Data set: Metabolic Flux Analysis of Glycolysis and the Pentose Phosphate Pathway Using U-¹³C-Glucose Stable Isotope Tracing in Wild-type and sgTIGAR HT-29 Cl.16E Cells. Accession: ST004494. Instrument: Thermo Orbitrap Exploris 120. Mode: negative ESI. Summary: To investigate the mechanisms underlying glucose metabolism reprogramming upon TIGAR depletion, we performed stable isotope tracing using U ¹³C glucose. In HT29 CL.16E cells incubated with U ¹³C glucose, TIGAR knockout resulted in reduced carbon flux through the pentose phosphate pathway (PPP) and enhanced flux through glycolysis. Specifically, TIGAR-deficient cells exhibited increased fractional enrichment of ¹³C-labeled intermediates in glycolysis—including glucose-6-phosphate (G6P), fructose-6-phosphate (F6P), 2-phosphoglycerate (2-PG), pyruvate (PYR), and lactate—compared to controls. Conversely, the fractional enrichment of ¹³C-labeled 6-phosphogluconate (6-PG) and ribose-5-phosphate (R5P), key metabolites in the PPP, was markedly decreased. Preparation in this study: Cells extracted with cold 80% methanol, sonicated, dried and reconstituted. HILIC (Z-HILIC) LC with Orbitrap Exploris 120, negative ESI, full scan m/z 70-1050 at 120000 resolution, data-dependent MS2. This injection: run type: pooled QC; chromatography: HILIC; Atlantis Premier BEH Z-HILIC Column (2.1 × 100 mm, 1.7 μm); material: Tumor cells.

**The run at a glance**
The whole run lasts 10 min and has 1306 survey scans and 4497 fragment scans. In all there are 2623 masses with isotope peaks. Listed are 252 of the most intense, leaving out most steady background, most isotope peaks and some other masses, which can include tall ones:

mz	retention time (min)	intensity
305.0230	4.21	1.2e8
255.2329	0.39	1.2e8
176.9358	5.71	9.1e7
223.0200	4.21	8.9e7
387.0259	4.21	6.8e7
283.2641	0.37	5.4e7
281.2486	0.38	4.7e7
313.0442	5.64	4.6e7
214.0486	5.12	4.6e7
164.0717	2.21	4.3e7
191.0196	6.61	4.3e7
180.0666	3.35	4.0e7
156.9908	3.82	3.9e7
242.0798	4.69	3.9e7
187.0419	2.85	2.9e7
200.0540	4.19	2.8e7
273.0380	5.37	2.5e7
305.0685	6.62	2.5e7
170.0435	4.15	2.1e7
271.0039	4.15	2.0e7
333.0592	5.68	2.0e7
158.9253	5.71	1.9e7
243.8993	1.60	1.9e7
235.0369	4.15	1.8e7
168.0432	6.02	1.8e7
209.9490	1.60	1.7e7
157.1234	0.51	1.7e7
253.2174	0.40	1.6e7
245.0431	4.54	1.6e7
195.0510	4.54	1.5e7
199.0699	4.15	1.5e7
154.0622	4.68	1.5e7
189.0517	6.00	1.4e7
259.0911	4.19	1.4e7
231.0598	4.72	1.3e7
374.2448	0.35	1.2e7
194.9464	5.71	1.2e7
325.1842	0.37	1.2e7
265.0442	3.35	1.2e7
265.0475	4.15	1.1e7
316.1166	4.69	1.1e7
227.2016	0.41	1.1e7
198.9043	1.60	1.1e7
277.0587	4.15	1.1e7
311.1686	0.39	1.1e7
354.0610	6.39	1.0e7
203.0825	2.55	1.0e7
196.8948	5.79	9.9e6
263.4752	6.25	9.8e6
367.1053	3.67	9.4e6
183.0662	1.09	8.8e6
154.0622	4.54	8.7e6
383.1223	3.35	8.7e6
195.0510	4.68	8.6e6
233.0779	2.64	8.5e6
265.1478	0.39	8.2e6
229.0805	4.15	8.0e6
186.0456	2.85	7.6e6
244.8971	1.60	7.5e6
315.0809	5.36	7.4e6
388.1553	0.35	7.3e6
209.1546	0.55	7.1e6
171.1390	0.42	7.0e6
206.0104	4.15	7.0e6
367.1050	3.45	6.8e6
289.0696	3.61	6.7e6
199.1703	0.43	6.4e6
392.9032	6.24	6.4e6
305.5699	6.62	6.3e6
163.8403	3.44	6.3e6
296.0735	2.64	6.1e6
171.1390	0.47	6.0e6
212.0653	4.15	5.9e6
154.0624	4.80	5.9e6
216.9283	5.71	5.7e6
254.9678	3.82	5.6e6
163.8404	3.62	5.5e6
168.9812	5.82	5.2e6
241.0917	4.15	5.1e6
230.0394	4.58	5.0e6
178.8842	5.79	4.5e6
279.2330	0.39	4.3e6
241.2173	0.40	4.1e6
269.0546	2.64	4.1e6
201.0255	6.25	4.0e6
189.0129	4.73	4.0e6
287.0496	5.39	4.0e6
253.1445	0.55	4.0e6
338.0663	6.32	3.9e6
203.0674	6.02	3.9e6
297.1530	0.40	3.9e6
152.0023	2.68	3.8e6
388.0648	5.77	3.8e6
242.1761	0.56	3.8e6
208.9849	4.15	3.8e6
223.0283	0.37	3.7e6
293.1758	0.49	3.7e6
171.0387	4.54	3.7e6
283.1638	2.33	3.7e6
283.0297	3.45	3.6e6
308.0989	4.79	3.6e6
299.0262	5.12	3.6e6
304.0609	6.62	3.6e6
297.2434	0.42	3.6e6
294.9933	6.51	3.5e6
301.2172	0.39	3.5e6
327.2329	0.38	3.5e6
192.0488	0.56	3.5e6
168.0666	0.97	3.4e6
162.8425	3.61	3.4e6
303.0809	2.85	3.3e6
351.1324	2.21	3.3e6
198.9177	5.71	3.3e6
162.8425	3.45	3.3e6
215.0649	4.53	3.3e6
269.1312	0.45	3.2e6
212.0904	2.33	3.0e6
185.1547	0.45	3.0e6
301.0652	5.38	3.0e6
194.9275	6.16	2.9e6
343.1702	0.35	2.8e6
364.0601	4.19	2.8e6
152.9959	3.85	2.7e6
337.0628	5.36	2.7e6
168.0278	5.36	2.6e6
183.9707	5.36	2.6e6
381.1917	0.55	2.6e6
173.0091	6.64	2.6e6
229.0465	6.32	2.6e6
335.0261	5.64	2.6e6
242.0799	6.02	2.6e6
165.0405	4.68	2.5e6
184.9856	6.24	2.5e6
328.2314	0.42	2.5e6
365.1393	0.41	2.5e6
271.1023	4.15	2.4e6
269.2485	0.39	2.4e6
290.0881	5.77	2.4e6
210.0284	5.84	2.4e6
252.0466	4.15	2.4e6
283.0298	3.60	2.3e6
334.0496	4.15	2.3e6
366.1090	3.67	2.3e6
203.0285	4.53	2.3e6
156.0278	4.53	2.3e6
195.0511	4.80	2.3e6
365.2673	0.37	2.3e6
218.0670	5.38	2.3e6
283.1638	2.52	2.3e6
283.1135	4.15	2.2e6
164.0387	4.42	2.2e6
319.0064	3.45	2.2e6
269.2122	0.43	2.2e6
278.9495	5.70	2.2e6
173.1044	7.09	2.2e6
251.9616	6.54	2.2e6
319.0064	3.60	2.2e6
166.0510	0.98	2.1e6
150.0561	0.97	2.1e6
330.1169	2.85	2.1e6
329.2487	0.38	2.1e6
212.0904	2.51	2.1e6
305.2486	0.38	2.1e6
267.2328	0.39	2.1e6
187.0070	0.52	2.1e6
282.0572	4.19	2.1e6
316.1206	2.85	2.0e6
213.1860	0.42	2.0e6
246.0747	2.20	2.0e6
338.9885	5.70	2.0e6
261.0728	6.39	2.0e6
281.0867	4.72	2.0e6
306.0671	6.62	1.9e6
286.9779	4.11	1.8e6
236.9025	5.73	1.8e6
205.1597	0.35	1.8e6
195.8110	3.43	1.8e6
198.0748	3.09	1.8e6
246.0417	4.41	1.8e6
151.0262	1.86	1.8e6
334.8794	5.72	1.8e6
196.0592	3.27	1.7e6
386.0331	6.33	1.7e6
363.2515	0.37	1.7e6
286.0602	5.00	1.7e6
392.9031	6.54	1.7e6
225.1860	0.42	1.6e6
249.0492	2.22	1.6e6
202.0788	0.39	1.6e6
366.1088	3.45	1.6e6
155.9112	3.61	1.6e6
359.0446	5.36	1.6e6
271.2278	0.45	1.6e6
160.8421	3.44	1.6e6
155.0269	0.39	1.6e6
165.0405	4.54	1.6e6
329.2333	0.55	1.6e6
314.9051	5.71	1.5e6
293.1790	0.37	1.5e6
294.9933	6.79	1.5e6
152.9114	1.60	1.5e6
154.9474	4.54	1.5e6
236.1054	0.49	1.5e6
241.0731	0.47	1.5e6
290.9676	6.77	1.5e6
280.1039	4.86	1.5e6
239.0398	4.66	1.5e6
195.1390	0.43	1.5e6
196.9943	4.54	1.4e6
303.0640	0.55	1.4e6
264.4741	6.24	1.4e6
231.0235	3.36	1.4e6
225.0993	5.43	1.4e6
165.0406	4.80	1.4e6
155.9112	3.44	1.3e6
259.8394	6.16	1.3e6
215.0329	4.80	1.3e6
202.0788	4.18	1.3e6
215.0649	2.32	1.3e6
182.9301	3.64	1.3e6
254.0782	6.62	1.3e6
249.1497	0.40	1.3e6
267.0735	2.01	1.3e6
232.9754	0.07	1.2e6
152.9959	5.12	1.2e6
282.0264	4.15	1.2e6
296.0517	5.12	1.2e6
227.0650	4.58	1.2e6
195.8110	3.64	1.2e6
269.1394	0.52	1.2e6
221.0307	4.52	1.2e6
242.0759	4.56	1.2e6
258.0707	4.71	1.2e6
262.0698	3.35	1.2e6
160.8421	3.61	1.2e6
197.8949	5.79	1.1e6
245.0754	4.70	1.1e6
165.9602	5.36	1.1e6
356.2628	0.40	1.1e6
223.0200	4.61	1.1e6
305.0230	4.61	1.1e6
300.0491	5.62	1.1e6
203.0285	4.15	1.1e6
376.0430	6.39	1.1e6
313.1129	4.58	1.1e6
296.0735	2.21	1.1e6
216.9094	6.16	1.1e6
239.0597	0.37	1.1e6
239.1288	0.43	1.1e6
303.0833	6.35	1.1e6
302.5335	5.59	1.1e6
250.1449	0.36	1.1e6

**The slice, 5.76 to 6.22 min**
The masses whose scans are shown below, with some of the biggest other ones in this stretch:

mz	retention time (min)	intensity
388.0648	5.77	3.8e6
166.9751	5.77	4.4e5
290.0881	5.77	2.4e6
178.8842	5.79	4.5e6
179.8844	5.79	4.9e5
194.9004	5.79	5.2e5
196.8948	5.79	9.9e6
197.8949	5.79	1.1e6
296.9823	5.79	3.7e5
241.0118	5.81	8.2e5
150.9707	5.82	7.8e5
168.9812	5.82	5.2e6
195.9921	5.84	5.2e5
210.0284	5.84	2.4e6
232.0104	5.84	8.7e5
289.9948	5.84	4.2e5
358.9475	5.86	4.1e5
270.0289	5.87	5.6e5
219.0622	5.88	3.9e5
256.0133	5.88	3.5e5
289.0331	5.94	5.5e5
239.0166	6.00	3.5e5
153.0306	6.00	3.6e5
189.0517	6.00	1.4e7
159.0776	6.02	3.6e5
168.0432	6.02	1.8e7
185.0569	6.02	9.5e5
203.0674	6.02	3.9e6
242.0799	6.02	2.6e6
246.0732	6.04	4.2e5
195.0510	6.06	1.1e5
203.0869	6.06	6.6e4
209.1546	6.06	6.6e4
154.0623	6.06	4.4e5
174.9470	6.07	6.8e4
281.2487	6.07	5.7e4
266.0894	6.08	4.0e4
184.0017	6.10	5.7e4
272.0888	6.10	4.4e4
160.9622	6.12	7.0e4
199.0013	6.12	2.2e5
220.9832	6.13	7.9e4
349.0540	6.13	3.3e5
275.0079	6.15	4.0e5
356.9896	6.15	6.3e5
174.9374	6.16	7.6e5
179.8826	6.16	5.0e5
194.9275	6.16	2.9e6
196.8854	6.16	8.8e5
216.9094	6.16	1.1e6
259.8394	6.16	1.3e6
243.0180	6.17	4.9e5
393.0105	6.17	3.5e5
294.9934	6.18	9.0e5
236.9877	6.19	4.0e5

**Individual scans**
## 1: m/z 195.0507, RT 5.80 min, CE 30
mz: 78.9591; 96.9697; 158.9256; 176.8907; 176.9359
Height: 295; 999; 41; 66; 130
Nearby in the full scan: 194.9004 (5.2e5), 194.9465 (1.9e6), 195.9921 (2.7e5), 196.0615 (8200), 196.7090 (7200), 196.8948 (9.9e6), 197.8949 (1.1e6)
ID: Ion formula probably C6H11O7-. Some main peaks are unassigned, so the spectrum may be mixed. The spectrum may be mixed.

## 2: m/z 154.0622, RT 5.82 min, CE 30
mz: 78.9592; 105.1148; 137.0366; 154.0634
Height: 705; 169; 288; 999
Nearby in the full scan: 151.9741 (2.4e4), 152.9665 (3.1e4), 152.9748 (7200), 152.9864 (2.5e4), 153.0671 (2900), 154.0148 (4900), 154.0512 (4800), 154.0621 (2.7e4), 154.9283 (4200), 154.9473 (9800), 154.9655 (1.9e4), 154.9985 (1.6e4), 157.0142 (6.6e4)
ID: Ion formula C6H8N3O2-; adduct and structure open. This scan alone may not settle the call.

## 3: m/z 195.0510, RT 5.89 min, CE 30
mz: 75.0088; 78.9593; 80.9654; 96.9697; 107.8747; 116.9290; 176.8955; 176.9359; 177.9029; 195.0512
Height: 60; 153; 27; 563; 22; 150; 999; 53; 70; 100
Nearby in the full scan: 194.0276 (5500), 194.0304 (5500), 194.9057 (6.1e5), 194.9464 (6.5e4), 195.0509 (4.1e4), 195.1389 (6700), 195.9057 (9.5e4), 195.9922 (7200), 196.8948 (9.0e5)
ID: Ion formula C6H11O7-; adduct and structure open. This scan alone may not settle the call. The spectrum may be mixed.

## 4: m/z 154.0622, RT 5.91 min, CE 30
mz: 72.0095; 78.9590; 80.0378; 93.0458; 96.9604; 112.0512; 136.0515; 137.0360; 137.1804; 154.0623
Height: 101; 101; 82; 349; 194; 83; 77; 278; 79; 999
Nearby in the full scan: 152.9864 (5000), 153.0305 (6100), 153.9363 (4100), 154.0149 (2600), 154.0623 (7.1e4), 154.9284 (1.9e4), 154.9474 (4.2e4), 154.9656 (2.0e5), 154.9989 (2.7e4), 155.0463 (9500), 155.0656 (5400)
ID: Ion formula C6H8N3O2-; adduct and structure open. Estimated probability 1.00. Class: Carboxylic acids and derivatives.
Peaks:
  72.0095 C2H2NO2- loss of C4H6N2
  80.0378 C4H4N2-•
  93.0458 C5H5N2- loss of CH3NO2
  112.0512 C4H6N3O- loss of C2H2O
  136.0515 C6H6N3O- loss of H2O
  137.0360 C6H5N2O2- loss of NH3
  154.0623 precursor

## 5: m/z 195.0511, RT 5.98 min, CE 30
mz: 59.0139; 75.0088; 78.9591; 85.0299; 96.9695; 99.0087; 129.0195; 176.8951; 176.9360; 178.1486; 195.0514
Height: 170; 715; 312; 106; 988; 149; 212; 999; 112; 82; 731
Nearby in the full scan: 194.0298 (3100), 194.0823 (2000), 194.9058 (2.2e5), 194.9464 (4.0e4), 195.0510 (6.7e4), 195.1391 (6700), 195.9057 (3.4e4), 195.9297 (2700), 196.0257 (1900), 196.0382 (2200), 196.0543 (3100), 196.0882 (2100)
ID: Ion formula probably C6H11O7-. This scan alone may not settle the call. The spectrum may be mixed.

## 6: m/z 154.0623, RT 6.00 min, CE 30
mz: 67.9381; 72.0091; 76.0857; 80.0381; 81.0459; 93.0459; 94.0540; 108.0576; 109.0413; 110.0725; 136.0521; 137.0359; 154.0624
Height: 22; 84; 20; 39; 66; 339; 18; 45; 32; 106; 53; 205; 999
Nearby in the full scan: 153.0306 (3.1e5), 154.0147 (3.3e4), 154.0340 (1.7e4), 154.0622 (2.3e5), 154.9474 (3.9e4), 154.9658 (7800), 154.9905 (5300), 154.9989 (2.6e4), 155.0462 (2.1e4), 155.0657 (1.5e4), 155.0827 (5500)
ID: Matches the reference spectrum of histidine. Formula C6H9N3O2, ion [M-H]-, structure NC(Cc1c[nH]cn1)C(=O)O. Regioisomers cannot be ruled out by MS2. Belongs to Organic acids and derivatives > Carboxylic acids and derivatives.
Peaks:
  72.0091 C2H2NO2- loss of C4H6N2
  80.0381 C4H4N2-•
  81.0459 C4H5N2- loss of C2H3NO2
  93.0459 C5H5N2- loss of CH3NO2
  108.0576 C5H6N3- loss of CH2O2
  109.0413 C5H5N2O- loss of CH3NO
  110.0725 C5H8N3- loss of CO2
  136.0521 C6H6N3O- loss of H2O
  137.0359 C6H5N2O2- loss of NH3
  154.0624 precursor

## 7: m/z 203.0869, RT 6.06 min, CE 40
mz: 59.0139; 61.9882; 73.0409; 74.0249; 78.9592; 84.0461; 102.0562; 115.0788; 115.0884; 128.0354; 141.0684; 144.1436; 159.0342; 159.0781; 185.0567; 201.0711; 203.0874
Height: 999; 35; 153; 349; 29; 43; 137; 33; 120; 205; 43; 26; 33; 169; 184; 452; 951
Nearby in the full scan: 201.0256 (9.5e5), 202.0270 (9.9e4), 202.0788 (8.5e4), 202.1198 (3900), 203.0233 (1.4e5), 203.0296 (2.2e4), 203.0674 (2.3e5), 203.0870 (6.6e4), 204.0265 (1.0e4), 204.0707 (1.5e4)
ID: Fragments with one fitting formula: 102.0562 C4H8NO2-, 74.0249 C2H4NO2-, 73.0409 C2H5N2O-, 59.0139 C2H3O2-. The spectrum may be mixed.

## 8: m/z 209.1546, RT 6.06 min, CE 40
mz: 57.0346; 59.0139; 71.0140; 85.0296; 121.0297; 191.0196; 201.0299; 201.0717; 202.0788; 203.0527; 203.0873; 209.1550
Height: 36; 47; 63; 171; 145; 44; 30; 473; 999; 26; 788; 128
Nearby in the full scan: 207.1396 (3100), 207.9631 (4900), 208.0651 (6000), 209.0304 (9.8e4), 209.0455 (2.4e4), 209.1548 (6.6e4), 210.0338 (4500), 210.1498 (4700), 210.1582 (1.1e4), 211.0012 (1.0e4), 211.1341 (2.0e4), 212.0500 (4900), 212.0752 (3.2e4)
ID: Fragments with one fitting formula: 85.0296 C4H5O2-, 71.0140 C3H3O2-. The spectrum may be mixed.

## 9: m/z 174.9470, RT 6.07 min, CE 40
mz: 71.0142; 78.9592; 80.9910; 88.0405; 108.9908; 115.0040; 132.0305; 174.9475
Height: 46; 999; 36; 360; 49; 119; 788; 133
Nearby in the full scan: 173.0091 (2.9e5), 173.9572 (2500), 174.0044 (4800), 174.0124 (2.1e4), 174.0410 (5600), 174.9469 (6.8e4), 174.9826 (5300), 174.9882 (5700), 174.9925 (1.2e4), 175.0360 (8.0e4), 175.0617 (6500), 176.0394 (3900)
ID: No annotation. The spectrum may be mixed.

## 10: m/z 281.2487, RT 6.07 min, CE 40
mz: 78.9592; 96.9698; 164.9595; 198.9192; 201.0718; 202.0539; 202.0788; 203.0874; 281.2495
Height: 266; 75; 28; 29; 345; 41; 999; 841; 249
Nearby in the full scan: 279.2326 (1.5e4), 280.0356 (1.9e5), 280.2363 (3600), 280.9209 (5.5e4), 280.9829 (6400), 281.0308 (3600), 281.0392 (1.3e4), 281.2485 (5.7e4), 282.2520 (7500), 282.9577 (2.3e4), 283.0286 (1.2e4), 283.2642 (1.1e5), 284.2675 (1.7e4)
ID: Ion formula C18H33O2-; adduct and structure open. Some main peaks are unassigned, so the spectrum may be mixed. The spectrum may be mixed.

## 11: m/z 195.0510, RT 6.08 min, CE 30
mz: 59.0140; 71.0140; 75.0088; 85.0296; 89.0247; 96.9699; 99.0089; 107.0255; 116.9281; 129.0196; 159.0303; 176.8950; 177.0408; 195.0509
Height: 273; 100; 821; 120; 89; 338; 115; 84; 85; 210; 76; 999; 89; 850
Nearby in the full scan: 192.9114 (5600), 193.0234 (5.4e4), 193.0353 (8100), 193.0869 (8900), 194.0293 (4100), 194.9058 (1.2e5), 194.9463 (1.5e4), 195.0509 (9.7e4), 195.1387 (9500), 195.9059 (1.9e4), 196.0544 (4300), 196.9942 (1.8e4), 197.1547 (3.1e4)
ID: Ion formula C6H11O7-; adduct and structure open. Estimated probability 0.98. Class: Organooxygen compounds. This scan alone may not settle the call. The spectrum may be mixed.
Peaks:
  59.0140 C2H3O2-
  71.0140 C3H3O2-
  75.0088 C2H3O3-
  85.0296 C4H5O2-
  89.0247 C3H5O3-
  99.0089 C4H3O3-
  129.0196 C5H5O4-
  159.0303 C6H7O5- loss of 2 H2O
  177.0408 C6H9O6- loss of H2O
  195.0509 precursor

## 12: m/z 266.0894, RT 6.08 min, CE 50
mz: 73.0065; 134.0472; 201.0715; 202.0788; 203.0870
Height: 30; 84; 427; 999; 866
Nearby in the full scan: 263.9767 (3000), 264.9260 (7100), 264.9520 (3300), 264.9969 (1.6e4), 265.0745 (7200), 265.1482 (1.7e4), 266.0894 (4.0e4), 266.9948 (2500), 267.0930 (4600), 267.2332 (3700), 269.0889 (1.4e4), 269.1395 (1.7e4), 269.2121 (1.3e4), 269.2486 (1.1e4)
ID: Ion formula probably C10H12N5O4-. Some main peaks are unassigned, so the spectrum may be mixed.

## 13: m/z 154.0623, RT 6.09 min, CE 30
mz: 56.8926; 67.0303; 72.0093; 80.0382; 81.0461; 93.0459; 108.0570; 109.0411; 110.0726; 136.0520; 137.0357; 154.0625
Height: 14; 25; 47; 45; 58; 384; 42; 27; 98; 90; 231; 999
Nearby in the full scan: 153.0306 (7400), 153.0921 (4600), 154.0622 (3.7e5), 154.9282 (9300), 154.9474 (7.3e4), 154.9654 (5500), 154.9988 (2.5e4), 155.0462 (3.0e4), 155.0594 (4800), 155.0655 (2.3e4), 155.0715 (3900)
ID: [M-H]-, C6H9N3O2, NC(Cc1c[nH]cn1)C(=O)O, histidine [level 2] Regioisomers cannot be ruled out by MS2. Belongs to Carboxylic acids and derivatives.
Peaks:
  67.0303 C3H3N2- loss of C3H5NO2
  72.0093 C2H2NO2- loss of C4H6N2
  80.0382 C4H4N2-•
  81.0461 C4H5N2- loss of C2H3NO2
  93.0459 C5H5N2- loss of CH3NO2
  108.0570 C5H6N3- loss of CH2O2
  109.0411 C5H5N2O- loss of CH3NO
  110.0726 C5H8N3- loss of CO2
  136.0520 C6H6N3O- loss of H2O
  137.0357 C6H5N2O2- loss of NH3
  154.0625 precursor

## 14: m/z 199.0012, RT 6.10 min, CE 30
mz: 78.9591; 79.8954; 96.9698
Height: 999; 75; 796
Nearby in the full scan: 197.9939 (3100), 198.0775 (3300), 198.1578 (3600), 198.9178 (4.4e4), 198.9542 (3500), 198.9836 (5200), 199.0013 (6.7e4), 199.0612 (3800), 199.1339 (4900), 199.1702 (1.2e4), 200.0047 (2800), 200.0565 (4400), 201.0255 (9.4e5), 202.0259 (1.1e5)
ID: Likely formula C4H9O7P ([M-H]-, ion C4H8O7P-). Estimated probability 0.90.
Peaks:
  78.9591 O3P-
  96.9698 H2O4P-
Ranked candidates for C4H9O7P [M-H]-:
  Erythrose 4-phosphate, O=CC(O)C(O)COP(=O)(O)O, p=41%
  other, p=59%

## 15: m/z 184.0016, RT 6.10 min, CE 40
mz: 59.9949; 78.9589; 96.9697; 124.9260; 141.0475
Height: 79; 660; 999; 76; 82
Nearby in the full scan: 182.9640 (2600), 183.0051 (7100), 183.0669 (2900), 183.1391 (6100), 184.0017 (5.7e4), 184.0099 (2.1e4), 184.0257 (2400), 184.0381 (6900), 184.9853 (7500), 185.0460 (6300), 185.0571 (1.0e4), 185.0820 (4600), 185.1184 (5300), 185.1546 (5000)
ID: Ranked ion formulas (unconfirmed): C3H7NO6P-, score 0.78. Top candidate: [M-H]- of C3H8NO6P. Under C3H7NO6P-: peaks explained: 96.9697 H2O4P-, 78.9589 O3P-.

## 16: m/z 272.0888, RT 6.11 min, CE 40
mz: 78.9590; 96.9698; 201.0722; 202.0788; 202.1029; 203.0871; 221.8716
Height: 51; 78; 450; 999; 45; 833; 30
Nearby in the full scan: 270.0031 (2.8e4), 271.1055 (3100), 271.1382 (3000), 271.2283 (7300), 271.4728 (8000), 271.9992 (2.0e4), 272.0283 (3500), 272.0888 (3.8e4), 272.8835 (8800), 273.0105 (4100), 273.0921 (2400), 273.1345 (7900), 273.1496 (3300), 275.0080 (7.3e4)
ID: Ion formula probably C10H14N3O6-. This spectrum alone may not be enough to confirm it. Some main peaks are unassigned, so the spectrum may be mixed.

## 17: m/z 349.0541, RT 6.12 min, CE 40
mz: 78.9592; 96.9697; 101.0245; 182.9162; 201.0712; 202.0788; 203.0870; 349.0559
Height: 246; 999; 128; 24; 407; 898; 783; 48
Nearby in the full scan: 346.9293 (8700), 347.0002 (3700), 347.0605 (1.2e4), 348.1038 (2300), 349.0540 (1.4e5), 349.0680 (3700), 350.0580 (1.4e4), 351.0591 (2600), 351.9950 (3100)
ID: Ion formula probably C9H18O12P-. Some main peaks are unassigned, so the spectrum may be mixed.

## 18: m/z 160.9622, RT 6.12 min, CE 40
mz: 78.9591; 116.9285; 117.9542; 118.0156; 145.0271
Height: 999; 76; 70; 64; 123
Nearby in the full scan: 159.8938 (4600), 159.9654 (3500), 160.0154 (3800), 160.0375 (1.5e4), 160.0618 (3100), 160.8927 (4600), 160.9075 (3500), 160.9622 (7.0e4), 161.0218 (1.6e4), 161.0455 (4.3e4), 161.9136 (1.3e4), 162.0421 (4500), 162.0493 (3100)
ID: Likely inorganic or metal-containing ion. Estimated probability 0.65. The spectrum may be mixed.

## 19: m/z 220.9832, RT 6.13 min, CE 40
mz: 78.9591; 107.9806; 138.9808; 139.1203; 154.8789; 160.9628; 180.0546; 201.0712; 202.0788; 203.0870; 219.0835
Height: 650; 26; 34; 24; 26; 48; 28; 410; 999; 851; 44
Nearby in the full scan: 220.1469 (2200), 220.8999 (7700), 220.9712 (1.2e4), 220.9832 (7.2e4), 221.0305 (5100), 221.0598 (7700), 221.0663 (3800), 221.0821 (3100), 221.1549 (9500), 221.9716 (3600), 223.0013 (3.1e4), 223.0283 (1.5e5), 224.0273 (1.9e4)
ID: Appears at about the same time as scan 14, and together they fit one molecule, C4H9O7P, as [M-H]- there and [M+Na-2H]- here. The ion is then C4H7NaO7P-.

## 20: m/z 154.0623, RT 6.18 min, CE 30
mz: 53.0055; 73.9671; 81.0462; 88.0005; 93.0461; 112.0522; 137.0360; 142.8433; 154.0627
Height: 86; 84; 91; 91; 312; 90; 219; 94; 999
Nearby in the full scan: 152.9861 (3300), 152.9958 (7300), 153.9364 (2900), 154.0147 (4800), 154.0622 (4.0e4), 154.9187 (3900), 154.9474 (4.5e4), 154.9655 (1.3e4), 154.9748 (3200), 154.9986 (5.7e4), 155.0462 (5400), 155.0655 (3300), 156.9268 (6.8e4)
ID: Ion formula C6H8N3O2-; adduct and structure open. Estimated probability 1.00. Class: Carboxylic acids and derivatives.
Peaks:
  81.0462 C4H5N2- loss of C2H3NO2
  93.0461 C5H5N2- loss of CH3NO2
  112.0522 C4H6N3O- loss of C2H2O
  137.0360 C6H5N2O2- loss of NH3
  154.0627 precursor

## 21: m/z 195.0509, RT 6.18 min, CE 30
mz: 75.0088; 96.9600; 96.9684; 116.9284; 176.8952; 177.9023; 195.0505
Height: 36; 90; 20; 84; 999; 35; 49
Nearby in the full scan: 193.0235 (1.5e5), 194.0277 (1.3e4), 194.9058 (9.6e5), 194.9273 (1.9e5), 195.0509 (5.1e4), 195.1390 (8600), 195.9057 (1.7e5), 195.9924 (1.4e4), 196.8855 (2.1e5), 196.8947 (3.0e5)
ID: Ion formula probably C6H11O7-. The spectrum may be mixed.

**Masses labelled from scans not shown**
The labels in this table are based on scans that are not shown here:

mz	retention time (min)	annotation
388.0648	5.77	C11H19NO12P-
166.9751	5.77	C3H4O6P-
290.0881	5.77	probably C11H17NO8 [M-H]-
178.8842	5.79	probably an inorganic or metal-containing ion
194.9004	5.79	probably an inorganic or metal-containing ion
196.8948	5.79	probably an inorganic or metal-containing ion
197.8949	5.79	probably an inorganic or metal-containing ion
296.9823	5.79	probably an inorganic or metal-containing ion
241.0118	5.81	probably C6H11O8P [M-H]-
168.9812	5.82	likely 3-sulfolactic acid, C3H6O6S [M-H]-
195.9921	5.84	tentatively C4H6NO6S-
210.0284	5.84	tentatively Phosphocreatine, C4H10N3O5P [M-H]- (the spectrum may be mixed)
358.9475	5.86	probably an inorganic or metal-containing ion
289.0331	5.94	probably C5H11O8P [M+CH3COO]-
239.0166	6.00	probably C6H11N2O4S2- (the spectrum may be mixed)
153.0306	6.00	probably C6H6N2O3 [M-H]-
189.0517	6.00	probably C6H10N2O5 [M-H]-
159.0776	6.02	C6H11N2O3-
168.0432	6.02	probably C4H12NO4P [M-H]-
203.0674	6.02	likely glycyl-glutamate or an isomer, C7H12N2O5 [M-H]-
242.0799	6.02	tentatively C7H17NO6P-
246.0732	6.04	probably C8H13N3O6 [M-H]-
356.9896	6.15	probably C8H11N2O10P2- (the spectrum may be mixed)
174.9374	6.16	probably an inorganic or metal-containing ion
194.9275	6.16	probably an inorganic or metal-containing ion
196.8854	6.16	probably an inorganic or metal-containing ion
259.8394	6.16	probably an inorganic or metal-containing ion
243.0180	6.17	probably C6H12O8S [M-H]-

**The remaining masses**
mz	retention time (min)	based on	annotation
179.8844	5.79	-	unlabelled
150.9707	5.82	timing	probably [M-H-H2O]- of the molecule that gives 168.9812 (likely 3-sulfolactic acid)
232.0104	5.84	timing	probably [M+Na-2H]- of the molecule that gives 210.0284 (tentatively Phosphocreatine)
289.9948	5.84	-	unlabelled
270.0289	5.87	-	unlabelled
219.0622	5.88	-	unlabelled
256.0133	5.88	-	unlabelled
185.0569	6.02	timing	probably [M-H-H2O]- of the molecule that gives 203.0674 (likely glycyl-glutamate or an isomer)
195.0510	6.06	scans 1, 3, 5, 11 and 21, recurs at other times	tentatively C6H11O7- (the spectrum may be mixed) (perhaps background, or a peak's tail)
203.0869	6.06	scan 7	unlabelled
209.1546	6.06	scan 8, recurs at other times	unlabelled (perhaps background, or a peak's tail)
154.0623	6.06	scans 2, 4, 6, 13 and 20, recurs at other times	putatively histidine, C6H9N3O2 [M-H]- (perhaps background, or a peak's tail)
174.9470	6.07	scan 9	unlabelled
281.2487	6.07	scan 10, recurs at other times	probably C18H33O2- (the spectrum may be mixed) (perhaps background, or a peak's tail)
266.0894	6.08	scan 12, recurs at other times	tentatively C10H12N5O4- (the spectrum may be mixed) (perhaps background, or a peak's tail)
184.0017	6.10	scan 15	unlabelled
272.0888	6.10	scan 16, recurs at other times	tentatively C10H14N3O6- (the spectrum may be mixed) (perhaps background, or a peak's tail)
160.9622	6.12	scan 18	probably an inorganic or metal-containing ion
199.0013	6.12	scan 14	probably C4H9O7P [M-H]-
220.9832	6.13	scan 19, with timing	probably [M+Na-2H]- of the molecule that gives 199.0013 (C4H9O7P)
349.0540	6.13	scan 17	tentatively C9H18O12P- (the spectrum may be mixed)
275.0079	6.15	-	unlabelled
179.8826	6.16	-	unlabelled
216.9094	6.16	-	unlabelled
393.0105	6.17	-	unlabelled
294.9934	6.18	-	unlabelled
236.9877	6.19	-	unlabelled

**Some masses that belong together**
- At 5.82 min, 2 masses probably come from one molecule, likely 3-sulfolactic acid (C3H6O6S): 168.9812 [M-H]- and 150.9707 [M-H-H2O]-.
- At 5.84 min, 2 masses probably come from one molecule, tentatively Phosphocreatine (C4H10N3O5P): 210.0284 [M-H]- and 232.0104 [M+Na-2H]-.
- At 6.02 min, 2 masses probably come from one molecule, likely glycyl-glutamate or an isomer (C7H12N2O5): 203.0674 [M-H]- and 185.0569 [M-H-H2O]-.
- At 6.12 min, 2 masses probably come from one molecule, C4H9O7P: 199.0013 [M-H]- and 220.9832 [M+Na-2H]-.